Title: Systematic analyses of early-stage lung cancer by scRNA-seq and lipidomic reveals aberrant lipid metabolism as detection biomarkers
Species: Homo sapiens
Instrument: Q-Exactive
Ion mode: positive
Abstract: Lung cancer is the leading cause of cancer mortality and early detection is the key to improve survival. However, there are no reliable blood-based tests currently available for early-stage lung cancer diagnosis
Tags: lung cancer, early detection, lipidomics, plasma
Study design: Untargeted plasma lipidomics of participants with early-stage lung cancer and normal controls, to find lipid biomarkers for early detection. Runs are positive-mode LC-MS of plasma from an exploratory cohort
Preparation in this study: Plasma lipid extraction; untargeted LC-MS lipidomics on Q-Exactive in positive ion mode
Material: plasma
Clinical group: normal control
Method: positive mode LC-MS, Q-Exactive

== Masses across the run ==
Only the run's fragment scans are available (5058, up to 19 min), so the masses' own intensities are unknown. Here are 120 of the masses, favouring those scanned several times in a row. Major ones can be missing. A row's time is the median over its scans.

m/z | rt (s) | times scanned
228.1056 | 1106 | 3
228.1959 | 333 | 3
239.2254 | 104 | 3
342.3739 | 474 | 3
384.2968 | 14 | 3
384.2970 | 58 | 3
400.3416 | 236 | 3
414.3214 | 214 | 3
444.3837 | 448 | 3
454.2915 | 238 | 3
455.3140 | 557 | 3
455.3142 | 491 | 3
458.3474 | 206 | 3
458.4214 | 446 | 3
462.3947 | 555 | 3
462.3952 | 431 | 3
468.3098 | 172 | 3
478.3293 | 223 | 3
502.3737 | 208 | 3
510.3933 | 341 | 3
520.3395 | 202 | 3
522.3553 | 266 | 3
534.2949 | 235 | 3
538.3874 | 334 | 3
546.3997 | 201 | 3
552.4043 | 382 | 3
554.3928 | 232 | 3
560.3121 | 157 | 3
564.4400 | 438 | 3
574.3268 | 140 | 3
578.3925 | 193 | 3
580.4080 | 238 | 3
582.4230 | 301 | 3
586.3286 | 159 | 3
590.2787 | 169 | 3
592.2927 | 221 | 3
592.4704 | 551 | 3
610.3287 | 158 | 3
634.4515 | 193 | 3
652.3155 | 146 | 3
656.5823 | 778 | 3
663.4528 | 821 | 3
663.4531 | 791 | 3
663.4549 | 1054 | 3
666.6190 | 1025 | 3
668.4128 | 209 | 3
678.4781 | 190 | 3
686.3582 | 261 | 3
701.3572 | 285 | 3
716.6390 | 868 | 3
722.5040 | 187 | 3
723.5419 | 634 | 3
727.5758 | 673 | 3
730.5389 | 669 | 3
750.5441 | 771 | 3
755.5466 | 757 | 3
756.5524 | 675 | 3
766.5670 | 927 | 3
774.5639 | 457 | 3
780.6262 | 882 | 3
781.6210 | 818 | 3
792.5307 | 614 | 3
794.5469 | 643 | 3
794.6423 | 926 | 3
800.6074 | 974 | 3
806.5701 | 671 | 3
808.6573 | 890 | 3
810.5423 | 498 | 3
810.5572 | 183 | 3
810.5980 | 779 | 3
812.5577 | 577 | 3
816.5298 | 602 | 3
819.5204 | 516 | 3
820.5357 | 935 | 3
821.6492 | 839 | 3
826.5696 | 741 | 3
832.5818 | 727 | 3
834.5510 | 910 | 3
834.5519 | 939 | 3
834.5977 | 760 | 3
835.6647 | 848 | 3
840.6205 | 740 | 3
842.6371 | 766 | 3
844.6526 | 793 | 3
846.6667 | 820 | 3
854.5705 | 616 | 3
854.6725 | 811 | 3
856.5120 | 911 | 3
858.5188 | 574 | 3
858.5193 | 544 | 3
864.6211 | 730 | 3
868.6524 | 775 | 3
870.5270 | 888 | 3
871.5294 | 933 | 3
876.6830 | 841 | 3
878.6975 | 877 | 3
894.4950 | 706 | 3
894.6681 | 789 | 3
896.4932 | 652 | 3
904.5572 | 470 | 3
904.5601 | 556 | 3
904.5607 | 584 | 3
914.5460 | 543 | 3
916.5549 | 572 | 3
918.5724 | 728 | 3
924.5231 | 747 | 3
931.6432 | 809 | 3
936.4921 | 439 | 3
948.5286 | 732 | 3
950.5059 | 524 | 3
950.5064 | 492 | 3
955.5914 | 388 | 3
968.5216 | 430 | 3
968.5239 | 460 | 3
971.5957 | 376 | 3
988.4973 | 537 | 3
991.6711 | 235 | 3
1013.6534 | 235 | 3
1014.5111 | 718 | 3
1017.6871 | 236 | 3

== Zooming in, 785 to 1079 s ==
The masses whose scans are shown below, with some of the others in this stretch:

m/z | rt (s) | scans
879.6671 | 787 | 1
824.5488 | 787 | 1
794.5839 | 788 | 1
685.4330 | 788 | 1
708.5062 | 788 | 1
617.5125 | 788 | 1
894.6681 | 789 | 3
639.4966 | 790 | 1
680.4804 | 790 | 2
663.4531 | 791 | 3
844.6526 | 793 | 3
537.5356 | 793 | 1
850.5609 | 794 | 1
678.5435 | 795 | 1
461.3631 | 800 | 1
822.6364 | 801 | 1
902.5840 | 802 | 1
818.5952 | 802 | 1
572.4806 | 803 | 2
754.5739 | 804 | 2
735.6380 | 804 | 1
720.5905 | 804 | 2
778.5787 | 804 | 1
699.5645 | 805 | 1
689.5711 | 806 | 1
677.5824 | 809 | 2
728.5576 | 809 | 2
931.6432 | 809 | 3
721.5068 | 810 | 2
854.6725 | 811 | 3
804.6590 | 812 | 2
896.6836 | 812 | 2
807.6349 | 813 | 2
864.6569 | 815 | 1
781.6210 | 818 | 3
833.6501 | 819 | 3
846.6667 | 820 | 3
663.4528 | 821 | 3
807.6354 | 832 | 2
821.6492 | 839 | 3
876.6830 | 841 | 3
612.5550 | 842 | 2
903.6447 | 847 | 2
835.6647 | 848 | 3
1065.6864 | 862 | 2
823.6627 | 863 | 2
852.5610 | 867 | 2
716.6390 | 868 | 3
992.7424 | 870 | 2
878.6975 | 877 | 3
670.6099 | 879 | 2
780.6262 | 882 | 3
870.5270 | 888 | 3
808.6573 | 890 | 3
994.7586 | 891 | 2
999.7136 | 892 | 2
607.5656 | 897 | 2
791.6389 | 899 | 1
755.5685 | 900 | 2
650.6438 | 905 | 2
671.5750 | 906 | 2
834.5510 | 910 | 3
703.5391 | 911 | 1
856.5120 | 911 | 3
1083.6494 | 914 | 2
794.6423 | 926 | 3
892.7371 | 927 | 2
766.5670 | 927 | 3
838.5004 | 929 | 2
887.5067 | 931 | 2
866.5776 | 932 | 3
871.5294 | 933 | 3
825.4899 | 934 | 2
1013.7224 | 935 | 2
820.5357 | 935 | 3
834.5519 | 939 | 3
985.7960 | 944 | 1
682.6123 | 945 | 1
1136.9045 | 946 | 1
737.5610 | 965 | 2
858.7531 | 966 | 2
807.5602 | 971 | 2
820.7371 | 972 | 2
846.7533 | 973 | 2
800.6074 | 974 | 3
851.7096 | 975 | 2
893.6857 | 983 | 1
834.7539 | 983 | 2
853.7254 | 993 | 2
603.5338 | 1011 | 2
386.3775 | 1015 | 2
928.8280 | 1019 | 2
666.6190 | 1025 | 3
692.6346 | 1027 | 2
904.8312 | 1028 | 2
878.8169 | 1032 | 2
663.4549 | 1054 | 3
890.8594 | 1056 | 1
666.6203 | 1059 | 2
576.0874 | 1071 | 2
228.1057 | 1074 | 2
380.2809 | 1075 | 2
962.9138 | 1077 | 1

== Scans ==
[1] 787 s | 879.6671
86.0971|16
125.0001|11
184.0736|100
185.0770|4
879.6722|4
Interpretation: Best ion formula, uncertain: C51H93NO8P+.

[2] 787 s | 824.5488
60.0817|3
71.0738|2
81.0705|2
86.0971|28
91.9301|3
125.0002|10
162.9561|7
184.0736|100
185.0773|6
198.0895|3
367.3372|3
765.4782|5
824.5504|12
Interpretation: Best ion formula, uncertain: C43H80NNaO10P+. Another ion of the same compound would help confirm this.
Peak assignments: 86.0971 C5H12N+ | 765.4782 C40H71NaO10P+ (C3H9N lost) | 824.5504 C43H80NNaO10P+ precursor

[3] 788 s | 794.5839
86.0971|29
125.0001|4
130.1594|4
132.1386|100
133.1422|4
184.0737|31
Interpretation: Fragments with one fitting formula: 132.1386 C7H18NO+, 86.0971 C5H12N+. No formula scored well. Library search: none.

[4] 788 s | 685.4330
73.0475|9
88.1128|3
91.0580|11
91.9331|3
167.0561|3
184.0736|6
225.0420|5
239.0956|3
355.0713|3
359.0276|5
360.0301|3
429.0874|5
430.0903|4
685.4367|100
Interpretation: Likely siloxane background ion.

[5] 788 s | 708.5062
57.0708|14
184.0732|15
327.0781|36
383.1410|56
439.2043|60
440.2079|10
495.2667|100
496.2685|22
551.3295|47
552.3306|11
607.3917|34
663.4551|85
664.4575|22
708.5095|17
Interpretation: Neutral losses: C2H7N to 663.4551. Fragments with one fitting formula: 57.0708 C4H9+. No formula scored well. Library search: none.

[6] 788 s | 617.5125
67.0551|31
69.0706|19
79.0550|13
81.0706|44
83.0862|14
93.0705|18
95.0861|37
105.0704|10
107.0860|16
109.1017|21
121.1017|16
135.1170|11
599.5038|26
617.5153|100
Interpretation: Best ion formula, uncertain: C39H69O5+.
Peak assignments: 67.0551 C5H7+ | 69.0706 C5H9+ | 79.0550 C6H7+ | 81.0706 C6H9+ | 83.0862 C6H11+ | 93.0705 C7H9+ | 95.0861 C7H11+ | 105.0704 C8H9+ | 107.0860 C8H11+ | 109.1017 C8H13+ | 121.1017 C9H13+ | 135.1170 C10H15+ | 599.5038 C39H67O4+ (H2O lost) | 617.5153 C39H69O5+ precursor

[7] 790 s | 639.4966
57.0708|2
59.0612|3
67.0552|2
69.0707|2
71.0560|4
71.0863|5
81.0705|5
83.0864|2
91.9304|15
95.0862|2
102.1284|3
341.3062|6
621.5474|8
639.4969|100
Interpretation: Best ion formula, uncertain: C39H68NaO5+. Another ion of the same compound would help confirm this.

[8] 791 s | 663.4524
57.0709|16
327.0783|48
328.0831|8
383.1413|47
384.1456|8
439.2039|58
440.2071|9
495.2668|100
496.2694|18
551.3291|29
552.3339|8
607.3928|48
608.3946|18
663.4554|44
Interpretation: [M+H]+ of Tris(2,4-di-tert-butylphenyl)phosphate (C42H63O4P); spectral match. CC(C)(C)c1ccc(OP(=O)(Oc2ccc(C(C)(C)C)cc2C(C)(C)C)Oc2ccc(C(C)(C)C)cc2C(C)(C)C)c(C(C)(C)C)c1. Belongs to Organic acids and derivatives / Organic phosphoric acids and derivatives.
Peak assignments: 327.0783 C18H16O4P+ | 383.1413 C22H24O4P+ | 439.2039 C26H32O4P+ | 495.2668 C30H40O4P+ | 551.3291 C34H48O4P+ | 607.3928 C38H56O4P+ (C4H8 lost) | 663.4554 C42H64O4P+ precursor

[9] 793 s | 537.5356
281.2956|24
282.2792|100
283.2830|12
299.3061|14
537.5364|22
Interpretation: Tentatively N-[2-(hexadecanoylamino)ethyl]hexadecanamide, CCCCCCCCCCCCCCCC(=O)NCCNC(=O)CCCCCCCCCCCCCCC or a related isomer (C34H68N2O2, [M+H]+).
Peak assignments: 281.2956 C18H37N2+ | 282.2792 C18H36NO+ | 299.3061 C18H39N2O+ | 537.5364 C34H69N2O2+ precursor

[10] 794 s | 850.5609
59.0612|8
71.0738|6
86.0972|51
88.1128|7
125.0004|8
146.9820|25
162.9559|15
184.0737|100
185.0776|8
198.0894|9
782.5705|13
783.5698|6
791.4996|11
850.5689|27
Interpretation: Fragments with one fitting formula: 88.1128 C5H14N+, 86.0972 C5H12N+, 59.0612 C2H7N2+. No formula scored well. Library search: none.

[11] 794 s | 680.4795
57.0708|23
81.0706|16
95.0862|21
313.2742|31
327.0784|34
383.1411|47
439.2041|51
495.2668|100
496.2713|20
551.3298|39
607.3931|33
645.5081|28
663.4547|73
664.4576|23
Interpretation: Comes out with scan 8, and together they fit one molecule, C42H63O4P, as [M+H]+ there and [M+NH4]+ here. [M+NH4]+ of C42H63O4P, probably Tris(2,4-di-tert-butylphenyl)phosphate, CC(C)(C)c1ccc(OP(=O)(Oc2ccc(C(C)(C)C)cc2C(C)(C)C)Oc2ccc(C(C)(C)C)cc2C(C)(C)C)c(C(C)(C)C)c1. Likely class: Organic phosphoric acids and derivatives.
Peak assignments: 57.0708 C4H9+ | 81.0706 C6H9+ | 95.0862 C7H11+ | 327.0784 C18H16O4P+ | 383.1411 C22H24O4P+ | 439.2041 C26H32O4P+ | 495.2668 C30H40O4P+ | 551.3298 C34H48O4P+ | 607.3931 C38H56O4P+ (C4H11N lost) | 663.4547 C42H64O4P+ (NH3 lost)
Chance of each structure for C42H63O4P [M+NH4]+: 81% Tris(2,4-di-tert-butylphenyl)phosphate, CC(C)(C)c1ccc(OP(=O)(Oc2ccc(C(C)(C)C)cc2C(C)(C)C)Oc2ccc(C(C)(C)C)cc2C(C)(C)C)c(C(C)(C)C)c1 | 19% something else

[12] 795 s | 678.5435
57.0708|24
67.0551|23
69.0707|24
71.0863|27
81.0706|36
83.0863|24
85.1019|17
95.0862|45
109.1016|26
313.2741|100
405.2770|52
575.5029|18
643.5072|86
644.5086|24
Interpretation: Neutral losses: H2O + NH3 to 643.5072. Fragments with one fitting formula: 109.1016 C8H13+, 95.0862 C7H11+, 85.1019 C6H13+, 83.0863 C6H11+, 81.0706 C6H9+, 71.0863 C5H11+, 69.0707 C5H9+, 67.0551 C5H7+, 57.0708 C4H9+. Ranked ion formulas (unconfirmed): C37H77NO7P+ 0.46. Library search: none.

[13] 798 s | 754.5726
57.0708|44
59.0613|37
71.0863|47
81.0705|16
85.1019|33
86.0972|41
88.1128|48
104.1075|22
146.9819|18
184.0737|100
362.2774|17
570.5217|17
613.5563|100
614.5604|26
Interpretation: Best ion formula, uncertain: C43H81NO7P+. Likely class: Glycerophospholipids.
Peak assignments: 57.0708 C4H9+ | 71.0863 C5H11+ | 81.0705 C6H9+ | 85.1019 C6H13+ | 86.0972 C5H12N+ | 88.1128 C5H14N+ | 104.1075 C5H14NO+ | 613.5563 C41H73O3+

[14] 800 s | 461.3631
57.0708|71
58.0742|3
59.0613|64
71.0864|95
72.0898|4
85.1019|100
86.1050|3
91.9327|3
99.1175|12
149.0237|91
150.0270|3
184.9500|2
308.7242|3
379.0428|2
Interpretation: Tentatively CC(C)CCCCCCCCOC(=O)c1ccccc1C(=O)OCCCCCCCC(C)C or a related isomer (C29H48O4, [M+H]+).
Peak assignments: 57.0708 C4H9+ | 71.0864 C5H11+ | 85.1019 C6H13+ | 99.1175 C7H15+ | 149.0237 C8H5O3+
Chance of each structure for C29H48O4 [M+H]+: 10% CC(C)CCCCCCCCOC(=O)c1ccccc1C(=O)OCCCCCCCC(C)C | 8% 1-O-decyl 2-O-undecyl benzene-1,2-dicarboxylate, CCCCCCCCCCCOC(=O)c1ccccc1C(=O)OCCCCCCCCCC | 5% CC(C)CCCCCCCCCCOC(=O)c1ccccc1C(=O)OCCCCCC(C)C | 4% 1-O-decyl 2-O-(9-methyldecyl) benzene-1,2-dicarboxylate, CCCCCCCCCCOC(=O)c1ccccc1C(=O)OCCCCCCCCC(C)C | 3% 2-O-(8-methylnonyl) 1-O-undecyl benzene-1,2-dicarboxylate, CCCCCCCCCCCOC(=O)c1ccccc1C(=O)OCCCCCCCC(C)C | 70% something else

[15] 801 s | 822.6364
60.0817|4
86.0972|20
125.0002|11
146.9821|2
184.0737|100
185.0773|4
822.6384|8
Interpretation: Likely the lipid PC O-40:5 (C48H88NO7P, [M+H]+).
Peak assignments: 86.0972 C5H12N+ | 125.0002 C2H6O4P+ | 822.6384 C48H89NO7P+ precursor

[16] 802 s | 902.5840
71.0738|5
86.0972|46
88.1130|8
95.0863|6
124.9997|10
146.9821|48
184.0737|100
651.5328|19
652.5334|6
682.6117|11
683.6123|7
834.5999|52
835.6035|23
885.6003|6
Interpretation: Best ion formula, uncertain: C49H86NNaO10P+. Another ion of the same compound would help confirm this.
Peak assignments: 86.0972 C5H12N+ | 88.1130 C5H14N+ | 95.0863 C7H11+ | 146.9821 C2H5NaO4P+

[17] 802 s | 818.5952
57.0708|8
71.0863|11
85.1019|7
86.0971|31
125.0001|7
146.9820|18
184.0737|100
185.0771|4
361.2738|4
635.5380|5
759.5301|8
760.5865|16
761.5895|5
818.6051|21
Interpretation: Tentatively the lipid PC 36:2;O2 (C44H84NO10P, [M+H]+).
Peak assignments: 57.0708 C4H9+ | 71.0863 C5H11+ | 85.1019 C6H13+ | 86.0971 C5H12N+ | 125.0001 C2H6O4P+ | 361.2738 C23H37O3+ | 760.5865 C42H83NO8P+ (C2H2O2 lost)

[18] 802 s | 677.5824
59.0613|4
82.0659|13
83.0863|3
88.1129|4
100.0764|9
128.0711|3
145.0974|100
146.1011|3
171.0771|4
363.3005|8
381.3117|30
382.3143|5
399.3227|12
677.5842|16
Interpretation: Best ion formula, uncertain: C41H77N2O5+. Another ion of the same compound would help confirm this.
Peak assignments: 82.0659 C5H8N+ | 100.0764 C5H10NO+ | 145.0974 C6H13N2O2+ | 363.3005 C22H39N2O2+ | 381.3117 C22H41N2O3+ | 399.3227 C22H43N2O4+ | 677.5842 C41H77N2O5+ precursor

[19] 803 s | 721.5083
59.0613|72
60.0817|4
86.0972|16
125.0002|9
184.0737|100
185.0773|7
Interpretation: Best ion formula, uncertain: C44H70N2O4P+. Another ion of the same compound would help confirm this.
Peak assignments: 59.0613 C2H7N2+ | 86.0972 C5H12N+ | 125.0002 C2H6O4P+

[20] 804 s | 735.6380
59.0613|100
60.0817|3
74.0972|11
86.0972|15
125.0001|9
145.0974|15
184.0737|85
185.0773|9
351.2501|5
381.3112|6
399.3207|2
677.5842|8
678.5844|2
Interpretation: Fragments with one fitting formula: 145.0974 C6H13N2O2+, 86.0972 C5H12N+, 74.0972 C4H12N+, 59.0613 C2H7N2+. Ranked ion formulas (unconfirmed): C41H88N2O6P+ 0.11. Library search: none.

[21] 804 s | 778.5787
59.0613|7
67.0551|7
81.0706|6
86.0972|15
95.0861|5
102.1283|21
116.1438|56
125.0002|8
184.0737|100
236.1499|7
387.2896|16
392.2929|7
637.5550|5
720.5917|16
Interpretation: Best ion formula, uncertain: C45H81NO7P+. This scan alone may not settle the call.
Peak assignments: 67.0551 C5H7+ | 81.0706 C6H9+ | 86.0972 C5H12N+ | 95.0861 C7H11+ | 102.1283 C6H16N+ | 116.1438 C7H18N+ | 125.0002 C2H6O4P+ | 387.2896 C25H39O3+ | 392.2929 C20H43NO4P+

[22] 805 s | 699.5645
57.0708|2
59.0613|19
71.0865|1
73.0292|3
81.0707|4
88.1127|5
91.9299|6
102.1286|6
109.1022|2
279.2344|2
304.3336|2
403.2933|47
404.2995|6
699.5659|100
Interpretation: Tentatively CCCCCCCC=CC(CCCCCCC(=O)NC(CCCN)C(=O)O)OC(=O)CCCCCCCC=CCCCCCCCCC or a related isomer (C41H76N2O5, [M+Na]+).
Peak assignments: 57.0708 C4H9+ | 59.0613 C2H7N2+ | 73.0292 C3H5O2+ | 81.0707 C6H9+ | 88.1127 C5H14N+ | 102.1286 C6H16N+ | 109.1022 C8H13+ | 279.2344 C18H31O2+ | 403.2933 C22H40N2NaO3+ | 699.5659 C41H76N2NaO5+ precursor
Chance of each structure for C41H76N2O5 [M+Na]+: 33% CCCCCCCC=CC(CCCCCCC(=O)NC(CCCN)C(=O)O)OC(=O)CCCCCCCC=CCCCCCCCCC | 67% something else

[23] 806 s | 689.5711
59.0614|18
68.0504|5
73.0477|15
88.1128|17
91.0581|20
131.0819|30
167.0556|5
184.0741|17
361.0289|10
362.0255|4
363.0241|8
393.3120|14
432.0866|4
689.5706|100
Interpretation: Fragments with one fitting formula: 88.1128 C5H14N+, 68.0504 C4H6N+, 59.0614 C2H7N2+. No formula scored well. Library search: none.

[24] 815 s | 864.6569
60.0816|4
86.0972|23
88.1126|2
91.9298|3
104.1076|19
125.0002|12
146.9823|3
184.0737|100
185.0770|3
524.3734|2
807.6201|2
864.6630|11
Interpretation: C50H91NO8P+; most likely C50H90NO8P as [M+H]+. No structure assigned. Likely class: Glycerophospholipids.
Peak assignments: 86.0972 C5H12N+ | 104.1076 C5H14NO+ | 125.0002 C2H6O4P+

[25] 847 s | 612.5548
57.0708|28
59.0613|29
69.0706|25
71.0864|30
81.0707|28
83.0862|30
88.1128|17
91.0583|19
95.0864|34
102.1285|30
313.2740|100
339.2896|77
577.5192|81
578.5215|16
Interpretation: Ion formula C37H74NO5+; adduct and structure open. Likely class: Glycerolipids.
Peak assignments: 57.0708 C4H9+ | 69.0706 C5H9+ | 71.0864 C5H11+ | 81.0707 C6H9+ | 83.0862 C6H11+ | 95.0864 C7H11+ | 313.2740 C19H37O3+ | 339.2896 C21H39O3+ | 577.5192 C37H69O4+ (H2O + NH3 lost)

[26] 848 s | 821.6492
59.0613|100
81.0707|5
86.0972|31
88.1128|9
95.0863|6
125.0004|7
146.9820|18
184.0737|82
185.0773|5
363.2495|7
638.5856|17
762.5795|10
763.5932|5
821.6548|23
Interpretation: C46H91N2NaO6P+; most likely C46H91N2O6P as [M+Na]+. No structure assigned. Likely class: Sphingolipids.
Peak assignments: 59.0613 C2H7N2+ | 81.0707 C6H9+ | 86.0972 C5H12N+ | 88.1128 C5H14N+ | 95.0863 C7H11+ | 762.5795 C43H82NNaO6P+ (C3H9N lost) | 821.6548 C46H91N2NaO6P+ precursor

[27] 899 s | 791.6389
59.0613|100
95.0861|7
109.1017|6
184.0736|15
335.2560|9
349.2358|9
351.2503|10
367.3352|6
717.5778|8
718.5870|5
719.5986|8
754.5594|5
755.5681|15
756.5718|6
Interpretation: Fragments with one fitting formula: 109.1017 C8H13+, 95.0861 C7H11+, 59.0613 C2H7N2+. No formula scored well. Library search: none.

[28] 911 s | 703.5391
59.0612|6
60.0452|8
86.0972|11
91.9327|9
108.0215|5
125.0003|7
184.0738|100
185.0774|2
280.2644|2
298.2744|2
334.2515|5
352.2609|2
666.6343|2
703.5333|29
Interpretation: Tentatively the lipid SM 33:2;O3 (C38H75N2O7P, [M+H]+).
Peak assignments: 59.0612 C2H7N2+ | 60.0452 C2H6NO+ | 86.0972 C5H12N+ | 125.0003 C2H6O4P+ | 334.2515 C17H37NO3P+

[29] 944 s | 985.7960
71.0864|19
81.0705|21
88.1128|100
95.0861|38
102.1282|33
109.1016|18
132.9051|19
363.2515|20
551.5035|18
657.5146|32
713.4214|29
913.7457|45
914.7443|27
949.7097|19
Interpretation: Ion formula C63H105N2O6+; adduct and structure open. Another ion of the same compound would help confirm this.
Peak assignments: 71.0864 C5H11+ | 81.0705 C6H9+ | 88.1128 C5H14N+ | 95.0861 C7H11+ | 102.1282 C6H16N+ | 109.1016 C8H13+ | 363.2515 C17H35N2O6+ | 551.5035 C35H67O4+ | 657.5146 C41H69O6+ | 913.7457 C59H97N2O5+ (C4H8O lost) | 914.7443 C63H96NO3+

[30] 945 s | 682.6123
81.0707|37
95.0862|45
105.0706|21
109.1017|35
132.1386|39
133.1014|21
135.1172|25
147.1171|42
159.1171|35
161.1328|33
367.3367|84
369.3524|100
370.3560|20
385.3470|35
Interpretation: Ion formula C45H80NO3+; adduct and structure open. Likely class: Steroids and steroid derivatives.
Peak assignments: 81.0707 C6H9+ | 95.0862 C7H11+ | 105.0706 C8H9+ | 109.1017 C8H13+ | 133.1014 C10H13+ | 135.1172 C10H15+ | 147.1171 C11H15+ | 159.1171 C12H15+ | 161.1328 C12H17+ | 367.3367 C27H43+ | 369.3524 C27H45+ | 385.3470 C27H45O+

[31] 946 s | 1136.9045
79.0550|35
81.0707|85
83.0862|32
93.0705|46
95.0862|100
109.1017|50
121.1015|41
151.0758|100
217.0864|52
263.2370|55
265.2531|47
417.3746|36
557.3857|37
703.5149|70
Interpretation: Fragments with one fitting formula: 121.1015 C9H13+, 109.1017 C8H13+, 95.0862 C7H11+, 93.0705 C7H9+, 83.0862 C6H11+, 81.0707 C6H9+, 79.0550 C6H7+. No formula scored well. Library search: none.

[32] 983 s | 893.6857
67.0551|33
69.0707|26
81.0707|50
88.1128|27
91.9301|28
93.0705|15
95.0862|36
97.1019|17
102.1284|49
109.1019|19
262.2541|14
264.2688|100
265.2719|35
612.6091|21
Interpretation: Fragments with one fitting formula: 109.1019 C8H13+, 102.1284 C6H16N+, 97.1019 C7H13+, 95.0862 C7H11+, 93.0705 C7H9+, 88.1128 C5H14N+, 81.0707 C6H9+, 69.0707 C5H9+, 67.0551 C5H7+. No formula scored well. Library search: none.

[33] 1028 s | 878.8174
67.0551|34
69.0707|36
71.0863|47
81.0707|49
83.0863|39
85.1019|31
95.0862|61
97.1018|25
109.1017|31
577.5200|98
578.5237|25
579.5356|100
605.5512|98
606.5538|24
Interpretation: Ion formula C55H108NO6+; adduct and structure open. Likely class: Glycerolipids.
Peak assignments: 67.0551 C5H7+ | 69.0707 C5H9+ | 71.0863 C5H11+ | 81.0707 C6H9+ | 83.0863 C6H11+ | 85.1019 C6H13+ | 95.0862 C7H11+ | 97.1018 C7H13+ | 109.1017 C8H13+ | 577.5200 C37H69O4+ | 579.5356 C37H71O4+ | 605.5512 C39H73O4+

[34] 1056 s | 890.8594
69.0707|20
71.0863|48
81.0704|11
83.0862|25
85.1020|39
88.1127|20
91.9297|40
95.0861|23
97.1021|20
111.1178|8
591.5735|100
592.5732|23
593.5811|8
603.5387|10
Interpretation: Ion formula C57H112NO5+; adduct and structure open. Likely class: Glycerolipids.
Peak assignments: 69.0707 C5H9+ | 71.0863 C5H11+ | 81.0704 C6H9+ | 83.0862 C6H11+ | 85.1020 C6H13+ | 95.0861 C7H11+ | 97.1021 C7H13+ | 111.1178 C8H15+ | 591.5735 C39H75O3+ | 592.5732 C38H74NO3+

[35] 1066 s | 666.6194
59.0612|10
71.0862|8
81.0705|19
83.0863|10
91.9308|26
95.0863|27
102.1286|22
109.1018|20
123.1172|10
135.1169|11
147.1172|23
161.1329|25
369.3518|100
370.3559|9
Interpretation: Ion formula C45H80NO2+; adduct and structure open. Likely class: Steroids and steroid derivatives.
Peak assignments: 71.0862 C5H11+ | 81.0705 C6H9+ | 83.0863 C6H11+ | 95.0863 C7H11+ | 109.1018 C8H13+ | 123.1172 C9H15+ | 135.1169 C10H15+ | 147.1172 C11H15+ | 161.1329 C12H17+ | 369.3518 C27H45+

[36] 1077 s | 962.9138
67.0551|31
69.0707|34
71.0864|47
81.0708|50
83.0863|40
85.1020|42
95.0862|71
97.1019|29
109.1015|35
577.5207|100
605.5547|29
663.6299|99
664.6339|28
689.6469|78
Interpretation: [M+NH4]+ of TG 58:1, C61H116O6 (rule-based lipid annotation). Sum composition; the individual chains are not resolved.
Peak assignments: 67.0551 C5H7+ | 69.0707 C5H9+ | 71.0864 C5H11+ | 81.0708 C6H9+ | 83.0863 C6H11+ | 85.1020 C6H13+ | 95.0862 C7H11+ | 97.1019 C7H13+ | 109.1015 C8H13+ | 577.5207 C37H69O4+ | 605.5547 C39H73O4+ | 663.6299 C43H83O4+ | 689.6469 C45H85O4+

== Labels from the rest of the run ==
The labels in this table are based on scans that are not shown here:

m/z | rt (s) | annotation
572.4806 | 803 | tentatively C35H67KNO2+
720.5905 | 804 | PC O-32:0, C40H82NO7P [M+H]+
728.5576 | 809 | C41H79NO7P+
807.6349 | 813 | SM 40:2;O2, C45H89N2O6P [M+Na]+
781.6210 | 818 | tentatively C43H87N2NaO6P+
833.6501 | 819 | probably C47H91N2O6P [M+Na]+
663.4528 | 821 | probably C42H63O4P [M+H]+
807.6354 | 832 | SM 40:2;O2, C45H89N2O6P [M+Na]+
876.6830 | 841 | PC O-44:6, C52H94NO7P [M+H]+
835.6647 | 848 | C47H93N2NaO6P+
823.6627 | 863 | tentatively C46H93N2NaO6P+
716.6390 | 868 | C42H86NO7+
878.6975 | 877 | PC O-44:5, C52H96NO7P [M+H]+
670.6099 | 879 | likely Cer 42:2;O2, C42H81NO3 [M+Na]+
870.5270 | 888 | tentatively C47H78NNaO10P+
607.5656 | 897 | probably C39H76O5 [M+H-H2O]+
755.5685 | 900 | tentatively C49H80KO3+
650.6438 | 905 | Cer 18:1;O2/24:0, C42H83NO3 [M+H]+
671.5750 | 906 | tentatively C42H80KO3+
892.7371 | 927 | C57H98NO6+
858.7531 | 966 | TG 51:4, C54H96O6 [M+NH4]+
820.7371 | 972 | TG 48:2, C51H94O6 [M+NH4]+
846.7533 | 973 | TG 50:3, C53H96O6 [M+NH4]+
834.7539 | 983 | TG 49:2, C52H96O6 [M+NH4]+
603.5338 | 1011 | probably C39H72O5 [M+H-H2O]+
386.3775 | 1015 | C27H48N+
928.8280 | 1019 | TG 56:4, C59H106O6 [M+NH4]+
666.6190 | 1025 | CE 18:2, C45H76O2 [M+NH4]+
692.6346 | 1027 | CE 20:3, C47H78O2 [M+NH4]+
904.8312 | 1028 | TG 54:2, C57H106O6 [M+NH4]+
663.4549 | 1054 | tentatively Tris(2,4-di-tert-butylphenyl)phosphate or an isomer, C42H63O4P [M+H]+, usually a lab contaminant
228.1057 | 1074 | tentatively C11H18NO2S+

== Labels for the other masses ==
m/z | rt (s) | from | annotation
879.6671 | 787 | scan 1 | perhaps an isotope peak of C51H93NO8P+
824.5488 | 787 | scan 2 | tentatively C43H80NNaO10P+
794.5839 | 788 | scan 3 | unlabelled
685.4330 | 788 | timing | probably [M+Na]+ of the molecule that gives 663.4531 (putatively Tris(2,4-di-tert-butylphenyl)phosphate), usually a lab contaminant
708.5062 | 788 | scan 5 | unlabelled
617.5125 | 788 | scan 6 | tentatively C39H69O5+
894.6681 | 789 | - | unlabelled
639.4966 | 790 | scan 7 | tentatively C39H68NaO5+
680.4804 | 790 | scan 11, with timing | probably [M+NH4]+ of the molecule that gives 663.4531 (putatively Tris(2,4-di-tert-butylphenyl)phosphate), usually a lab contaminant
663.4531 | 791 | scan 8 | putatively Tris(2,4-di-tert-butylphenyl)phosphate, C42H63O4P [M+H]+, usually a lab contaminant
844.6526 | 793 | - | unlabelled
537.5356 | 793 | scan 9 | tentatively N-[2-(hexadecanoylamino)ethyl]hexadecanamide or an isomer, C34H68N2O2 [M+H]+, usually a lab contaminant
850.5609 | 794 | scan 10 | unlabelled
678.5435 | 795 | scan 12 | unlabelled
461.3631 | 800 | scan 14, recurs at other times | tentatively CC(C)CCCCCCCCOC(=O)c1ccccc1C(=O)OCCCCCCCC(C)C or an isomer, C29H48O4 [M+H]+, usually a lab contaminant (perhaps background, or a peak's tail)
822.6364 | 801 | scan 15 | likely PC O-40:5, C48H88NO7P [M+H]+
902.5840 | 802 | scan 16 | tentatively C49H86NNaO10P+
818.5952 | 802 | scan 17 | tentatively PC 36:2;O2, C44H84NO10P [M+H]+
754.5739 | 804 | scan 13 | tentatively C43H81NO7P+
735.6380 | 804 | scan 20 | unlabelled
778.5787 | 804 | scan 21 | tentatively C45H81NO7P+
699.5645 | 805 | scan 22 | tentatively CCCCCCCC=CC(CCCCCCC(=O)NC(CCCN)C(=O)O)OC(=O)CCCCCCCC=CCCCCCCCCC or an isomer, C41H76N2O5 [M+Na]+
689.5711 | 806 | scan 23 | unlabelled
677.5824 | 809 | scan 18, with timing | probably [M+H]+ of the molecule that gives 699.5645 (C41H76N2O5)
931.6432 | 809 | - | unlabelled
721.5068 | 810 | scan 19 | tentatively C44H70N2O4P+
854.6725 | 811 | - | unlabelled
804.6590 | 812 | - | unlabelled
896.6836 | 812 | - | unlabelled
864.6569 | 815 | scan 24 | probably C50H90NO8P [M+H]+
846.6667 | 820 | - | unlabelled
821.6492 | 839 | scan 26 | probably C46H91N2O6P [M+Na]+
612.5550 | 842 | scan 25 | C37H74NO5+
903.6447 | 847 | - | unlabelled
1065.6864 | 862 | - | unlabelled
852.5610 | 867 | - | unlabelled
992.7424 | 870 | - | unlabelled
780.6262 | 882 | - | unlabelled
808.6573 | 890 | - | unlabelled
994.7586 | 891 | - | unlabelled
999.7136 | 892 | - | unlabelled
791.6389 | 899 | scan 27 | unlabelled
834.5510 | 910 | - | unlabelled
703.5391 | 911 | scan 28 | tentatively SM 33:2;O3, C38H75N2O7P [M+H]+
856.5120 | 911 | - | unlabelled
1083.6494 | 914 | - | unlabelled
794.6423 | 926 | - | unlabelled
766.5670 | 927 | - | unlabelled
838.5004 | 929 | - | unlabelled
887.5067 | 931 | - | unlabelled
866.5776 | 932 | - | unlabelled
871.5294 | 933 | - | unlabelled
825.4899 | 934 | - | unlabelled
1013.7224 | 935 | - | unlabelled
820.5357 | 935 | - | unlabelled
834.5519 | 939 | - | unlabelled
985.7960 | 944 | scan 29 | probably C63H105N2O6+
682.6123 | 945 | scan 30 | C45H80NO3+
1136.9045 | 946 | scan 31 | unlabelled
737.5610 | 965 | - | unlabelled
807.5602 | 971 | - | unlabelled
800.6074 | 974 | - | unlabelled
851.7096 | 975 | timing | probably [M+Na]+ of the molecule that gives 846.7533 (TG 50:3)
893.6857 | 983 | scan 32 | unlabelled
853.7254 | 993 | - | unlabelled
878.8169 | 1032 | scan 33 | C55H108NO6+
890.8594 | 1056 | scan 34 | C57H112NO5+
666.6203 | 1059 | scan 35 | C45H80NO2+
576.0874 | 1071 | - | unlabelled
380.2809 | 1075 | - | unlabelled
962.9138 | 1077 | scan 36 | TG 58:1, C61H116O6 [M+NH4]+

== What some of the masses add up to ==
- At 791 s, 3 masses probably come from one molecule, putatively Tris(2,4-di-tert-butylphenyl)phosphate (C42H63O4P), usually a lab contaminant: 663.4531 [M+H]+, 685.4330 [M+Na]+ and 680.4804 [M+NH4]+.
- At 805 s, 2 masses probably come from one molecule, tentatively CCCCCCCC=CC(CCCCCCC(=O)NC(CCCN)C(=O)O)OC(=O)CCCCCCCC=CCCCCCCCCC or an isomer (C41H76N2O5): 699.5645 [M+Na]+ and 677.5824 [M+H]+.
- At 973 s, 2 masses probably come from one molecule, TG 50:3 (C53H96O6): 846.7533 [M+NH4]+ and 851.7096 [M+Na]+.